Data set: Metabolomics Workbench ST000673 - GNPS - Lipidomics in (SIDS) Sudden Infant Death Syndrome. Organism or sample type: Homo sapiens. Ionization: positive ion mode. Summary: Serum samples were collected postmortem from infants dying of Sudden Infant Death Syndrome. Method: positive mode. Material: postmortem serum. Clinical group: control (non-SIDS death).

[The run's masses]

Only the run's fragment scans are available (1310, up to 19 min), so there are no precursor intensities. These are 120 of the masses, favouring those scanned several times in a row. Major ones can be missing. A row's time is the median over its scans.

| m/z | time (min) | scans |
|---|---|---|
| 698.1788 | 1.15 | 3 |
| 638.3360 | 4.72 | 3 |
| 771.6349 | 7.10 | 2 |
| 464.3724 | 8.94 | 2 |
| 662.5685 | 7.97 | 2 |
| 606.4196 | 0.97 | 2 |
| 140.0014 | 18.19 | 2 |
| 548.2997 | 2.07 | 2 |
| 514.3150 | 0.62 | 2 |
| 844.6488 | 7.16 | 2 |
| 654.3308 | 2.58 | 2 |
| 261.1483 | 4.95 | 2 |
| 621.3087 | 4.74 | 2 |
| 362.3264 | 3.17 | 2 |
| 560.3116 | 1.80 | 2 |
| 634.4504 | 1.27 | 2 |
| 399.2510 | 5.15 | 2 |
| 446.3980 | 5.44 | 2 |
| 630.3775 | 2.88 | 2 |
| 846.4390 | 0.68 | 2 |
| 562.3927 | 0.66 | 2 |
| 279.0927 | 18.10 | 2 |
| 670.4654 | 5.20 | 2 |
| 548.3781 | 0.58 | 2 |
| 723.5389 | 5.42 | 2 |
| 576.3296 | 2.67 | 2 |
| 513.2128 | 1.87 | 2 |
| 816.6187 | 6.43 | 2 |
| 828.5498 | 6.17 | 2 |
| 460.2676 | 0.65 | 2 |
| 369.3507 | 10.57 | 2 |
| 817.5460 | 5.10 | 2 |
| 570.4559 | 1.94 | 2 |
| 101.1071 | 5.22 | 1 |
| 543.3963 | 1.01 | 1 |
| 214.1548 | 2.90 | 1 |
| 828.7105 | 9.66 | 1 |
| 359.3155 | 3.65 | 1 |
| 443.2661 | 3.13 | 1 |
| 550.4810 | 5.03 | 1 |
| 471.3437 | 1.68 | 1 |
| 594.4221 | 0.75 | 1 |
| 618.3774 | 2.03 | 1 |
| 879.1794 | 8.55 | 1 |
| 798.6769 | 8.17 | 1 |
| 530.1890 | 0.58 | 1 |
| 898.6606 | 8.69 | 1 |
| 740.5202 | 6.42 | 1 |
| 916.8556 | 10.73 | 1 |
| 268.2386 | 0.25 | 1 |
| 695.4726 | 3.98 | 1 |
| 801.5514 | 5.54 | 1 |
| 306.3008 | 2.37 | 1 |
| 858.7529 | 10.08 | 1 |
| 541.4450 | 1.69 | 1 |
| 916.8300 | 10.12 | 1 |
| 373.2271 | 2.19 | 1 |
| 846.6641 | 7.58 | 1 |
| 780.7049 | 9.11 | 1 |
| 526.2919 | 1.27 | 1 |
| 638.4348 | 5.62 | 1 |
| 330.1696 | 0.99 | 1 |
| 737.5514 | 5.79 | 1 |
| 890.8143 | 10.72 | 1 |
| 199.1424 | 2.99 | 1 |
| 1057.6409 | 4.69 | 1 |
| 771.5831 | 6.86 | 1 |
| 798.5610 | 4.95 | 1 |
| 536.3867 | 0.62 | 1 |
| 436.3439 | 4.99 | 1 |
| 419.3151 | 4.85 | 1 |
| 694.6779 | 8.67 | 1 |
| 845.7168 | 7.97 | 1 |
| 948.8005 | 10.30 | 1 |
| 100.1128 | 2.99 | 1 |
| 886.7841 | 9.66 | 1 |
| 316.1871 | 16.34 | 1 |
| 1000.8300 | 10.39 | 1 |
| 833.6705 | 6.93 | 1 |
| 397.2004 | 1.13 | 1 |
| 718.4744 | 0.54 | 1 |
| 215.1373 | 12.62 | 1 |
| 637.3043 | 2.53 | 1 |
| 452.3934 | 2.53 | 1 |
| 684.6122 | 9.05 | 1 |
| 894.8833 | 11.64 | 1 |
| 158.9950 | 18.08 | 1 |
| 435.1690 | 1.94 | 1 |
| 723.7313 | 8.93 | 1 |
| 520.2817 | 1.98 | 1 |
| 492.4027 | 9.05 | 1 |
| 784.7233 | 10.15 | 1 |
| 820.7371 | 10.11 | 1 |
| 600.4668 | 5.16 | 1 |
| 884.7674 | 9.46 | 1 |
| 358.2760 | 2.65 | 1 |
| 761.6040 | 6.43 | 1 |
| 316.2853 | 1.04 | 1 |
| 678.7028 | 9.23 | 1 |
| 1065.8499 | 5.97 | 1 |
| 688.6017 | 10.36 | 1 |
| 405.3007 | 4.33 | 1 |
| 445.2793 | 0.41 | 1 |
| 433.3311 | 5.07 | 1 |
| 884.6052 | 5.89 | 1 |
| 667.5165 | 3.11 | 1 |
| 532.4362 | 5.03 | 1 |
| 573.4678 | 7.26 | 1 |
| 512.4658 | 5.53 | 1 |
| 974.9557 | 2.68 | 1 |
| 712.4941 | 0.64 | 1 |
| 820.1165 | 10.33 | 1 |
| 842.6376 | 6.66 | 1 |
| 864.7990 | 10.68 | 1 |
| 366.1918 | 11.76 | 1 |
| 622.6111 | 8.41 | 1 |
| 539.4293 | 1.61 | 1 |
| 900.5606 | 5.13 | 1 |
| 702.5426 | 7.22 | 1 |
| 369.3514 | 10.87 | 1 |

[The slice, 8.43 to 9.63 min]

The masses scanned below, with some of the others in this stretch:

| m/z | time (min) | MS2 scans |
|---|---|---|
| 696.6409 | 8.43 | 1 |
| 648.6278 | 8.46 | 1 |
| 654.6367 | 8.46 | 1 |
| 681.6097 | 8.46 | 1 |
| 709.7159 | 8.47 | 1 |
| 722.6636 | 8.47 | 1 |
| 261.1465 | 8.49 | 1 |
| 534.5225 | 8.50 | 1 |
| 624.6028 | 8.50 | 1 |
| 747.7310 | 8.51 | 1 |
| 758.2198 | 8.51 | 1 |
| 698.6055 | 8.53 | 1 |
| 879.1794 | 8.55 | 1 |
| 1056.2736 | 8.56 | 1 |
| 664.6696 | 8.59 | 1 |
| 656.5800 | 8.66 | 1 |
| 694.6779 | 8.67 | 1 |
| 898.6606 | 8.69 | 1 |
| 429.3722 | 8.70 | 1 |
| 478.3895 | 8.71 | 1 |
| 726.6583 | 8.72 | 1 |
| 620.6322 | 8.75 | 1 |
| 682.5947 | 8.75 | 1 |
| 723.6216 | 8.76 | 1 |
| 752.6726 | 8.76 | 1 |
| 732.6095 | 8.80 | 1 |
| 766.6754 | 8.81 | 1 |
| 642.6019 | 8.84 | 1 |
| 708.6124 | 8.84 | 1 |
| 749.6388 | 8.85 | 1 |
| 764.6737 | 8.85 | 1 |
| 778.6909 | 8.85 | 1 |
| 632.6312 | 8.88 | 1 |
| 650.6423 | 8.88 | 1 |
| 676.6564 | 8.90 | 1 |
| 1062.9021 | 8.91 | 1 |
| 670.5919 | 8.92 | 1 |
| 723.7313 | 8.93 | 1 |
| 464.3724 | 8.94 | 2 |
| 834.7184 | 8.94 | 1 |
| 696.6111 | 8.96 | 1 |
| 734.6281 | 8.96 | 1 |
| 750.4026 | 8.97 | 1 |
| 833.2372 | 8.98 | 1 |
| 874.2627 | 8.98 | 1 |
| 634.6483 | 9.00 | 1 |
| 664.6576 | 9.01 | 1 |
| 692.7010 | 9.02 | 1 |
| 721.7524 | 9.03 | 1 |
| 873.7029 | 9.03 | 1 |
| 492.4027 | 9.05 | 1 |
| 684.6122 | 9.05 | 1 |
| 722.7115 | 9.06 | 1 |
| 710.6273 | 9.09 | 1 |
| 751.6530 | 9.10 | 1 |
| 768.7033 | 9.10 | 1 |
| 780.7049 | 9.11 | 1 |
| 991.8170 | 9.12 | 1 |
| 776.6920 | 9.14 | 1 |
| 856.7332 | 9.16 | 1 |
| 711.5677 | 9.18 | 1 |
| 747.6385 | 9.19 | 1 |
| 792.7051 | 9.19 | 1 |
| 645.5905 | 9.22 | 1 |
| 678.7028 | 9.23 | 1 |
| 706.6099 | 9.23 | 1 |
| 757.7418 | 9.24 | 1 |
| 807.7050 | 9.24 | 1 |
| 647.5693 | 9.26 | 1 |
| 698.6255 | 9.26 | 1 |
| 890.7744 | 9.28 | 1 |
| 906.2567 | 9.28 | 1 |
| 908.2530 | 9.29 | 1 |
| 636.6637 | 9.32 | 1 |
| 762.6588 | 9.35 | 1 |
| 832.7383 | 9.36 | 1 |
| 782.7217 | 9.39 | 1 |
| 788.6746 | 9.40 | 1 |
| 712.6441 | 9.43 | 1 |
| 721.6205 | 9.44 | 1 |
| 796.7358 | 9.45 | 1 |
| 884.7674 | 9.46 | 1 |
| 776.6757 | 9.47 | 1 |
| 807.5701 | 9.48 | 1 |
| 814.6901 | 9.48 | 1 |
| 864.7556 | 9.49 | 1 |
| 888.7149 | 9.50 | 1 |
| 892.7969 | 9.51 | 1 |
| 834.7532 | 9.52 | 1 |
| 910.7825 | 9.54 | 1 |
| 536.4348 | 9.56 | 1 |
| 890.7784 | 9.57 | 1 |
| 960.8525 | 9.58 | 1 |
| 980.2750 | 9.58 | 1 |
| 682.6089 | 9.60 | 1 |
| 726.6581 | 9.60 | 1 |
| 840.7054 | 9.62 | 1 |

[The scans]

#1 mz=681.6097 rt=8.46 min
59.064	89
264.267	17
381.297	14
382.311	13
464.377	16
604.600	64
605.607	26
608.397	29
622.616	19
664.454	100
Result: Tentative composition C41H81N2O5+. This ion alone may not settle the call.

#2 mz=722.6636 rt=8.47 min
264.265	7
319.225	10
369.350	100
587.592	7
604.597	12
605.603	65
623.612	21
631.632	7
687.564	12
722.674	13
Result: Tentative composition C45H88NO5+. Estimated probability 0.57.
Annotated peaks:
m/z 319.225 C20H31O3+
m/z 369.350 C27H45+
m/z 604.597 C44H76+•
m/z 605.603 C44H77+
m/z 623.612 C44H79O+
m/z 722.674 C45H88NO5+ (precursor)

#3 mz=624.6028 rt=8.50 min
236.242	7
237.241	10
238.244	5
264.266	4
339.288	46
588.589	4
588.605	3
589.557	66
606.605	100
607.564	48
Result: Likely inorganic or metal-containing ion. Estimated probability 0.80.

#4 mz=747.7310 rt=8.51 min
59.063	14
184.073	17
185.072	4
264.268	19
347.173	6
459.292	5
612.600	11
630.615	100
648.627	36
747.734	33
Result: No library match. Tentative formulas, best first: C48H95N2O3+ 0.50.

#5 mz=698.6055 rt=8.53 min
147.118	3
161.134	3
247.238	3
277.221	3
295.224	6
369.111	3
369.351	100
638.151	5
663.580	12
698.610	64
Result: Ion C45H80NO4+, likely [M+NH4]+ of C45H76O4; structure open. Estimated probability 0.97. Class: Steroids and steroid derivatives.
Annotated peaks:
m/z 369.351 C27H45+
m/z 698.610 C45H80NO4+ (precursor)

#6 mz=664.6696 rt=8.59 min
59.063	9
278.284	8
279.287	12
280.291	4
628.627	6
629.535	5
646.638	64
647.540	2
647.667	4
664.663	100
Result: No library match. Tentative formulas, best first: C47H86N+ 0.08.

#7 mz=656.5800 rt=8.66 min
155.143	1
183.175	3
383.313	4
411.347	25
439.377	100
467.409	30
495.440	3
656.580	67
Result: Level 3: TG 36:0 | C39H74O6 | [M+NH4]+.
Annotated peaks:
m/z 383.313 C23H43O4+
m/z 411.347 C25H47O4+
m/z 439.377 C27H51O4+
m/z 467.409 C29H55O4+
m/z 656.580 C39H78NO6+ (precursor)

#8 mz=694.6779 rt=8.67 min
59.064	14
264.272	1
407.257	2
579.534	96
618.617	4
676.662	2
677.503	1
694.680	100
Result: Likely inorganic or metal-containing ion. Estimated probability 0.80.

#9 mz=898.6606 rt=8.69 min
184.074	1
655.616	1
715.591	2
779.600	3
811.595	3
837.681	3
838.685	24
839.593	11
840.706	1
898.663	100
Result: Ion C52H94NNaO7P+, likely [M+Na]+ of C52H94NO7P; structure open. Estimated probability 0.82. Class: Glycerophospholipids.
Annotated peaks:
m/z 811.595 C48H85NaO6P+
m/z 839.593 C49H85NaO7P+
m/z 898.663 C52H94NNaO7P+ (precursor)

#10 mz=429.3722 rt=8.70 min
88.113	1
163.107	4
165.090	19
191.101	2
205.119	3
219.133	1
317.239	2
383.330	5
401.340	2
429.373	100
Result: Tentative composition C29H49O2+. A better scan would help confirm this.

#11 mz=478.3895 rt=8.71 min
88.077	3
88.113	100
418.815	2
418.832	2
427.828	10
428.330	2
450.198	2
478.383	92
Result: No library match. Tentative formulas, best first: C29H52NO4+ 0.26. Fragments with one fitting formula: 88.113 C5H14N+.

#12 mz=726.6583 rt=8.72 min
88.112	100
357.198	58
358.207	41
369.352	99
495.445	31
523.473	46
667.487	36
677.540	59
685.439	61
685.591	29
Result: The ion is C44H88NO6+.

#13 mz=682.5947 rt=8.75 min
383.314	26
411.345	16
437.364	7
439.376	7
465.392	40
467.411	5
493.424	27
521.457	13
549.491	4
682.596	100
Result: Lipid: TG 38:1 (C41H76O6, [M+NH4]+).
Annotated peaks:
m/z 383.314 C23H43O4+
m/z 411.345 C25H47O4+
m/z 437.364 C27H49O4+
m/z 439.376 C27H51O4+
m/z 465.392 C29H53O4+
m/z 467.411 C29H55O4+
m/z 493.424 C31H57O4+
m/z 521.457 C33H61O4+
m/z 682.596 C41H80NO6+ (precursor)

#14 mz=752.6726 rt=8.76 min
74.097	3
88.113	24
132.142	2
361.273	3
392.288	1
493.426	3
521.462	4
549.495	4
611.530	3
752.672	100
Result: Tentative composition C46H90NO6+. A better scan would help confirm this.

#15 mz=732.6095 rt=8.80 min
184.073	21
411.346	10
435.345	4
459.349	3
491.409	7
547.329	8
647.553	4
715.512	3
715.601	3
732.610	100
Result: [M+NH4]+ of TG 42:4, C45H78O6 (rule-based lipid annotation).
Annotated peaks:
m/z 411.346 C25H47O4+
m/z 435.345 C27H47O4+
m/z 459.349 C29H47O4+
m/z 491.409 C31H55O4+
m/z 647.553 C40H73NO5+•
m/z 732.610 C45H82NO6+ (precursor)

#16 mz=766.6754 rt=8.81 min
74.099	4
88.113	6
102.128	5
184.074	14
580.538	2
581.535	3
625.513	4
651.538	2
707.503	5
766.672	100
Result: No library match. Formula: undetermined. Fragments with one fitting formula: 102.128 C6H16N+, 88.113 C5H14N+.

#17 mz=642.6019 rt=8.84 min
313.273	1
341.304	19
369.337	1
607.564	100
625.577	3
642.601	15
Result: Tentative composition C39H80NO5+.
Annotated peaks:
m/z 341.304 C21H41O3+
m/z 607.564 C39H75O4+
m/z 642.601 C39H80NO5+ (precursor)

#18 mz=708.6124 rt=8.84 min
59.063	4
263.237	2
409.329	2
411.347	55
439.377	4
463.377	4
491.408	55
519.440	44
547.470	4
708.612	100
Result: triacylglycerol; TG 40:2; C43H78O6; [M+NH4]+.
Annotated peaks:
m/z 263.237 C18H31O+
m/z 411.347 C25H47O4+
m/z 439.377 C27H51O4+
m/z 463.377 C29H51O4+
m/z 491.408 C31H55O4+
m/z 519.440 C33H59O4+
m/z 547.470 C35H63O4+
m/z 708.612 C43H82NO6+ (precursor)

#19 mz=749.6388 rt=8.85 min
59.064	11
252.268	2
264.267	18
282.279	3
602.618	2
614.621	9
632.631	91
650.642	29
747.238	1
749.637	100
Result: Tentative composition C45H85N2O6+. This ion alone may not settle the call. Estimated probability 0.87.
Annotated peaks:
m/z 264.267 C18H34N+
m/z 614.621 C42H80NO+
m/z 632.631 C42H82NO2+
m/z 650.642 C42H84NO3+
m/z 749.637 C45H85N2O6+ (precursor)

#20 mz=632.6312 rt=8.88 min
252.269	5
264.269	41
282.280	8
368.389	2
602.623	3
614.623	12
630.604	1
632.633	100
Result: The ion is C42H82NO2+. Estimated probability 1.00.
Annotated peaks:
m/z 252.269 C17H34N+
m/z 264.269 C18H34N+
m/z 282.280 C18H36NO+
m/z 368.389 C24H50NO+
m/z 602.623 C41H80NO+
m/z 614.623 C42H80NO+
m/z 632.633 C42H82NO2+ (precursor)

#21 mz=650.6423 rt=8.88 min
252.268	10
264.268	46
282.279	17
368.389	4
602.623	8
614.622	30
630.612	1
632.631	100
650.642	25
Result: The fragments point to ceramide: Cer 18:1;O2/24:0, C42H83NO3, [M+H]+.
Annotated peaks:
m/z 252.268 C17H34N+
m/z 264.268 C18H34N+
m/z 282.279 C18H36NO+
m/z 368.389 C24H50NO+
m/z 602.623 C41H80NO+
m/z 614.622 C42H80NO+
m/z 632.631 C42H82NO2+
m/z 650.642 C42H84NO3+ (precursor)

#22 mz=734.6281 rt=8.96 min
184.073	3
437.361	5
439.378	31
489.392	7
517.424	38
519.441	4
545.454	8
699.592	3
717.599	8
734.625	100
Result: triacylglycerol; TG 42:3; C45H80O6; [M+NH4]+.
Annotated peaks:
m/z 437.361 C27H49O4+
m/z 439.378 C27H51O4+
m/z 489.392 C31H53O4+
m/z 517.424 C33H57O4+
m/z 519.441 C33H59O4+
m/z 545.454 C35H61O4+
m/z 699.592 C45H79O5+
m/z 717.599 C45H81O6+
m/z 734.625 C45H84NO6+ (precursor)

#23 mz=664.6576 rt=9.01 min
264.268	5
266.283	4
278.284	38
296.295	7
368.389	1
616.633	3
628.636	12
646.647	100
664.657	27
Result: Ion C43H86NO3+, likely [M+H]+ of C43H85NO3; structure open. Estimated probability 0.99.
Annotated peaks:
m/z 264.268 C18H34N+
m/z 278.284 C19H36N+
m/z 296.295 C19H38NO+
m/z 628.636 C43H82NO+
m/z 646.647 C43H84NO2+
m/z 664.657 C43H86NO3+ (precursor)

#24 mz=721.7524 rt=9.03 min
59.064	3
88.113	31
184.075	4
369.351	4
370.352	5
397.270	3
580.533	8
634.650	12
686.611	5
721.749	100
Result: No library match. Tentative formulas, best first: C47H97N2O2+ 0.35. Fragments with one fitting formula: 88.113 C5H14N+.

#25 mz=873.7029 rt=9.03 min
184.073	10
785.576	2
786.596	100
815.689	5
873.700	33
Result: Ion C49H98N2O8P+, likely [M+NH4]+ of C49H94NO8P; structure open. Estimated probability 0.82.
Annotated peaks:
m/z 184.073 C5H15NO4P+
m/z 786.596 C44H85NO8P+
m/z 815.689 C48H96O7P+
m/z 873.700 C49H98N2O8P+ (precursor)

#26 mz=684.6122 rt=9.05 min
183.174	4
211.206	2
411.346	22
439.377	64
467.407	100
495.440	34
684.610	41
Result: triacylglycerol; TG 38:0; C41H78O6; [M+NH4]+.
Annotated peaks:
m/z 411.346 C25H47O4+
m/z 439.377 C27H51O4+
m/z 467.407 C29H55O4+
m/z 495.440 C31H59O4+
m/z 684.610 C41H82NO6+ (precursor)

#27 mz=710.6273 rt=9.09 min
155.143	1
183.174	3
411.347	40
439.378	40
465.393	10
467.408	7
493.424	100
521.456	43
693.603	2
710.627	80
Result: [M+NH4]+ of TG 40:1, C43H80O6 (rule-based lipid annotation). Sum composition; the individual chains are not resolved.
Annotated peaks:
m/z 411.347 C25H47O4+
m/z 439.378 C27H51O4+
m/z 465.393 C29H53O4+
m/z 467.408 C29H55O4+
m/z 493.424 C31H57O4+
m/z 521.456 C33H61O4+
m/z 710.627 C43H84NO6+ (precursor)

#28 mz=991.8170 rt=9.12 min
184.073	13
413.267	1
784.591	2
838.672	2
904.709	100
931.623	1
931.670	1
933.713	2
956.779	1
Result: Tentative composition C59H112N2O7P+.

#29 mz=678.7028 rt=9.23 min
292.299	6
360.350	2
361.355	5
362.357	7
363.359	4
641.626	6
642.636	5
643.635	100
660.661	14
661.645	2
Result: Likely inorganic or metal-containing ion. Estimated probability 0.80.

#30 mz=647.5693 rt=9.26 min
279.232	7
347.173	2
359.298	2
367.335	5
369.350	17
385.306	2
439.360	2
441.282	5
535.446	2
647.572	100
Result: Likely the lipid CE 18:3 (C45H74O2, [M+H]+). A better scan would help confirm this. Estimated probability 0.75.
Annotated peaks:
m/z 279.232 C18H31O2+
m/z 367.335 C27H43+
m/z 369.350 C27H45+
m/z 439.360 C30H47O2+
m/z 647.572 C45H75O2+ (precursor)

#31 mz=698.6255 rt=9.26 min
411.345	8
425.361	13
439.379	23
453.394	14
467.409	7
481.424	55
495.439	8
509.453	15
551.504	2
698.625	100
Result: Level 3: TG 39:0 | C42H80O6 | [M+NH4]+.
Annotated peaks:
m/z 411.345 C25H47O4+
m/z 425.361 C26H49O4+
m/z 439.379 C27H51O4+
m/z 453.394 C28H53O4+
m/z 467.409 C29H55O4+
m/z 481.424 C30H57O4+
m/z 495.439 C31H59O4+
m/z 551.504 C35H67O4+
m/z 698.625 C42H84NO6+ (precursor)

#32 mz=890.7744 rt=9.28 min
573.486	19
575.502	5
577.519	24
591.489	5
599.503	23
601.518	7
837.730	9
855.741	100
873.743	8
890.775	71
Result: Ion C55H104NO7+, likely [M+NH4]+ of C55H100O7; structure open. Estimated probability 0.99.
Annotated peaks:
m/z 573.486 C37H65O4+
m/z 575.502 C37H67O4+
m/z 577.519 C37H69O4+
m/z 601.518 C39H69O4+
m/z 837.730 C55H97O5+
m/z 855.741 C55H99O6+
m/z 890.775 C55H104NO7+ (precursor)

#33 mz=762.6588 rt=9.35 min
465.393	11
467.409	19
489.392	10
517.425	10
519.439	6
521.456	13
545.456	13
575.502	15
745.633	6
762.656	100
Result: Level 3: TG 44:3 | C47H84O6 | [M+NH4]+.
Annotated peaks:
m/z 465.393 C29H53O4+
m/z 467.409 C29H55O4+
m/z 489.392 C31H53O4+
m/z 517.425 C33H57O4+
m/z 519.439 C33H59O4+
m/z 521.456 C33H61O4+
m/z 545.456 C35H61O4+
m/z 575.502 C37H67O4+
m/z 745.633 C47H85O6+
m/z 762.656 C47H88NO6+ (precursor)

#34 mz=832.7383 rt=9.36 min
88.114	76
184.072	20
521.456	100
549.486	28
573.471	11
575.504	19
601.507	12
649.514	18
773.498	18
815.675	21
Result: The ion is C52H98NO6+. Estimated probability 0.97.
Annotated peaks:
m/z 521.456 C33H61O4+
m/z 549.486 C35H65O4+
m/z 575.504 C37H67O4+
m/z 601.507 C38H67NO4+•

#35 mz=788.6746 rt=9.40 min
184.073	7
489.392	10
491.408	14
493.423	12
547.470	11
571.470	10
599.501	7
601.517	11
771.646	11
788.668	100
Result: [M+NH4]+ of TG 46:4, C49H86O6 (rule-based lipid annotation).
Annotated peaks:
m/z 489.392 C31H53O4+
m/z 491.408 C31H55O4+
m/z 493.423 C31H57O4+
m/z 547.470 C35H63O4+
m/z 571.470 C37H63O4+
m/z 599.501 C39H67O4+
m/z 601.517 C39H69O4+
m/z 771.646 C49H87O6+
m/z 788.668 C49H90NO6+ (precursor)

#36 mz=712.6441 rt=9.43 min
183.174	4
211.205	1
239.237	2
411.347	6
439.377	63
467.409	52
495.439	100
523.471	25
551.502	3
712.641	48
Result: Level 3: TG 40:0 | C43H82O6 | [M+NH4]+. Only the total of carbons and double bonds is known.
Annotated peaks:
m/z 411.347 C25H47O4+
m/z 439.377 C27H51O4+
m/z 467.409 C29H55O4+
m/z 495.439 C31H59O4+
m/z 523.471 C33H63O4+
m/z 712.641 C43H86NO6+ (precursor)

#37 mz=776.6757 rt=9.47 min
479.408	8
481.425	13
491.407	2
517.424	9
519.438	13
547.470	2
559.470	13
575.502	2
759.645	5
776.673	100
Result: Level 3: TG 45:3 | C48H86O6 | [M+NH4]+.
Annotated peaks:
m/z 479.408 C30H55O4+
m/z 481.425 C30H57O4+
m/z 491.407 C31H55O4+
m/z 517.424 C33H57O4+
m/z 519.438 C33H59O4+
m/z 547.470 C35H63O4+
m/z 559.470 C36H63O4+
m/z 575.502 C37H67O4+
m/z 776.673 C48H90NO6+ (precursor)

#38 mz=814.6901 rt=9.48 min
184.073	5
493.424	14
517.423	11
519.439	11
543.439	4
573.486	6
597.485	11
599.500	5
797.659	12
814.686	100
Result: Level 3: TG 48:5 | C51H88O6 | [M+NH4]+. Sum composition; the individual chains are not resolved.
Annotated peaks:
m/z 493.424 C31H57O4+
m/z 517.423 C33H57O4+
m/z 519.439 C33H59O4+
m/z 543.439 C35H59O4+
m/z 573.486 C37H65O4+
m/z 597.485 C39H65O4+
m/z 599.500 C39H67O4+
m/z 814.686 C51H92NO6+ (precursor)

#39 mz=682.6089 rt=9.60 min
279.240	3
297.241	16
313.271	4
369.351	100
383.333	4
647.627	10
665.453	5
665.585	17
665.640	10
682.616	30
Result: [M+NH4]+ of CE 18:2;O, C45H76O3. Estimated probability 0.95.
Annotated peaks:
m/z 297.241 C18H33O3+
m/z 369.351 C27H45+
m/z 665.585 C45H77O3+
m/z 682.616 C45H80NO3+ (precursor)

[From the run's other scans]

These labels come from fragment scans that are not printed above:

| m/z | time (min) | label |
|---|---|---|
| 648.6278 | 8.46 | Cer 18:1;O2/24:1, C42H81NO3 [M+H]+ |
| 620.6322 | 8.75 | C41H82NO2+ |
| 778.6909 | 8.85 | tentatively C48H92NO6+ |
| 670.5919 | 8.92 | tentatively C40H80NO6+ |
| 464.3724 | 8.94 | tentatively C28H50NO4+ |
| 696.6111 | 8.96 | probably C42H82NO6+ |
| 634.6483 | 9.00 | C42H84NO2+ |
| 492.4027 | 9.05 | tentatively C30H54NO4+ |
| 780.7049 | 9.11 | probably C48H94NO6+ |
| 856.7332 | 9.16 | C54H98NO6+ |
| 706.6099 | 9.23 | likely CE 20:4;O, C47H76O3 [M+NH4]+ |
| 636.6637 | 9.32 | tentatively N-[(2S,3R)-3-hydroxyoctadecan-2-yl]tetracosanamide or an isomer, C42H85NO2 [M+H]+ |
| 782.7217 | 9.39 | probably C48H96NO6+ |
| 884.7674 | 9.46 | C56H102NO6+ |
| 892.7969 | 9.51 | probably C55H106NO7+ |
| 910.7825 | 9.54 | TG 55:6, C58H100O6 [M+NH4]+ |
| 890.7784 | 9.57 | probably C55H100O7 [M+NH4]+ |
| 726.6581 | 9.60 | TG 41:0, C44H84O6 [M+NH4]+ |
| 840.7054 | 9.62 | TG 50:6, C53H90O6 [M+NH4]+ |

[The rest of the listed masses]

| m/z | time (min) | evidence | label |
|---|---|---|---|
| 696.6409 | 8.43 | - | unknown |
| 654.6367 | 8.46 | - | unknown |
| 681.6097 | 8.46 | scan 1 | tentatively C41H81N2O5+ |
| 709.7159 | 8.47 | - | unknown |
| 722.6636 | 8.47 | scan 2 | tentatively C45H88NO5+ |
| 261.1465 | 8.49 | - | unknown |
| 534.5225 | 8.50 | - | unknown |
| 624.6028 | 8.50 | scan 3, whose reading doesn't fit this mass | unknown |
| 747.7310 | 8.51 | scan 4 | unknown |
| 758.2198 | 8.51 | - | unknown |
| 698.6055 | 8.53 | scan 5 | probably C45H76O4 [M+NH4]+ |
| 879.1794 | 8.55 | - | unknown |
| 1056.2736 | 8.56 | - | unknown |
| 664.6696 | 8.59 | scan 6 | unknown |
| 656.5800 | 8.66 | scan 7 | TG 36:0, C39H74O6 [M+NH4]+ |
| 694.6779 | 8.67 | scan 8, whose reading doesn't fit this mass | unknown |
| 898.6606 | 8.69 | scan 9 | probably C52H94NO7P [M+Na]+ |
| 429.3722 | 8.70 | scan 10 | tentatively C29H49O2+ |
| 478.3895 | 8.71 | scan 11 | unknown |
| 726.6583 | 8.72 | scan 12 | probably C44H88NO6+ |
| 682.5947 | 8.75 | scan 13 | TG 38:1, C41H76O6 [M+NH4]+ |
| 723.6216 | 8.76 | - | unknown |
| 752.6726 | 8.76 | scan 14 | tentatively C46H90NO6+ |
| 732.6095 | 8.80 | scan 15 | TG 42:4, C45H78O6 [M+NH4]+ |
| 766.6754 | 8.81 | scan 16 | unknown |
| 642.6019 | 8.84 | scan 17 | tentatively C39H80NO5+ |
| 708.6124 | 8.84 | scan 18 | TG 40:2, C43H78O6 [M+NH4]+ |
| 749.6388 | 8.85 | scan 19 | tentatively C45H85N2O6+ |
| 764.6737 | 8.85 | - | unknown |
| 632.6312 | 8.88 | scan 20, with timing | probably [M+H-H2O]+ of the molecule that gives 650.6423 (Cer 18:1;O2/24:0) |
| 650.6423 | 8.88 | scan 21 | Cer 18:1;O2/24:0, C42H83NO3 [M+H]+ |
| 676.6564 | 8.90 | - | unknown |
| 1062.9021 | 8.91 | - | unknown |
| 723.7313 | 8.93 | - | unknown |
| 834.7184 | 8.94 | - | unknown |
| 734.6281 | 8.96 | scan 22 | TG 42:3, C45H80O6 [M+NH4]+ |
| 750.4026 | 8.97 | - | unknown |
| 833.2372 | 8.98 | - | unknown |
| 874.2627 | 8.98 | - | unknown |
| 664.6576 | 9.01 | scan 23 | probably C43H85NO3 [M+H]+ |
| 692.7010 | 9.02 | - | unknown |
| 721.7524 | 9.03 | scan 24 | unknown |
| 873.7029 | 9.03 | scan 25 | probably C49H94NO8P [M+NH4]+ |
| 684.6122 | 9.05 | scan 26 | TG 38:0, C41H78O6 [M+NH4]+ |
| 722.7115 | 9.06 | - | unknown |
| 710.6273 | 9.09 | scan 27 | TG 40:1, C43H80O6 [M+NH4]+ |
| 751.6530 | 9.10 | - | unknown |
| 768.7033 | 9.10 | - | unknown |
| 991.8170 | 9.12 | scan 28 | tentatively C59H112N2O7P+ |
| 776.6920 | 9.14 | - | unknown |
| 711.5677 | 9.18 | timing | probably [M+Na]+ of the molecule that gives 706.6099 (likely CE 20:4;O) |
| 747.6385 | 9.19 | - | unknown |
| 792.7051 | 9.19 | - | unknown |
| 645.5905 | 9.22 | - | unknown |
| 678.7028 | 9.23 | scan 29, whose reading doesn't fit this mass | unknown |
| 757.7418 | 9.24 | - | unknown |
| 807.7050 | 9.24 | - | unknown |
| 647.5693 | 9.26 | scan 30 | likely CE 18:3, C45H74O2 [M+H]+ |
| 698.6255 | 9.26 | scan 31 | TG 39:0, C42H80O6 [M+NH4]+ |
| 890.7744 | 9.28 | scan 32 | probably C55H100O7 [M+NH4]+ |
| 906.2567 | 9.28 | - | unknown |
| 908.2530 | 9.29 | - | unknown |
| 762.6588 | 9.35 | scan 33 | TG 44:3, C47H84O6 [M+NH4]+ |
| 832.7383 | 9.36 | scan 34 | C52H98NO6+ |
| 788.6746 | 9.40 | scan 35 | TG 46:4, C49H86O6 [M+NH4]+ |
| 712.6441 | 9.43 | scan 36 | TG 40:0, C43H82O6 [M+NH4]+ |
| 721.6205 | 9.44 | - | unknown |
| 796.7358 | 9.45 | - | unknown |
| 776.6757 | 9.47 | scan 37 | TG 45:3, C48H86O6 [M+NH4]+ |
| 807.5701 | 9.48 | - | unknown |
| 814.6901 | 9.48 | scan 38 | TG 48:5, C51H88O6 [M+NH4]+ |
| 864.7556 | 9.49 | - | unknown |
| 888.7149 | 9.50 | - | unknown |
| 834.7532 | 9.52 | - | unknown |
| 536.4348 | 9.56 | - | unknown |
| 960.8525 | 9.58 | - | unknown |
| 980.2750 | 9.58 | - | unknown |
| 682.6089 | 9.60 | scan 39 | CE 18:2;O, C45H76O3 [M+NH4]+ |

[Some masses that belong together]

- At 8.88 min, 2 masses probably come from one molecule, Cer 18:1;O2/24:0 (C42H83NO3): 650.6423 [M+H]+ and 632.6312 [M+H-H2O]+.
- At 9.23 min, 2 masses probably come from one molecule, likely CE 20:4;O (C47H76O3): 706.6099 [M+NH4]+ and 711.5677 [M+Na]+.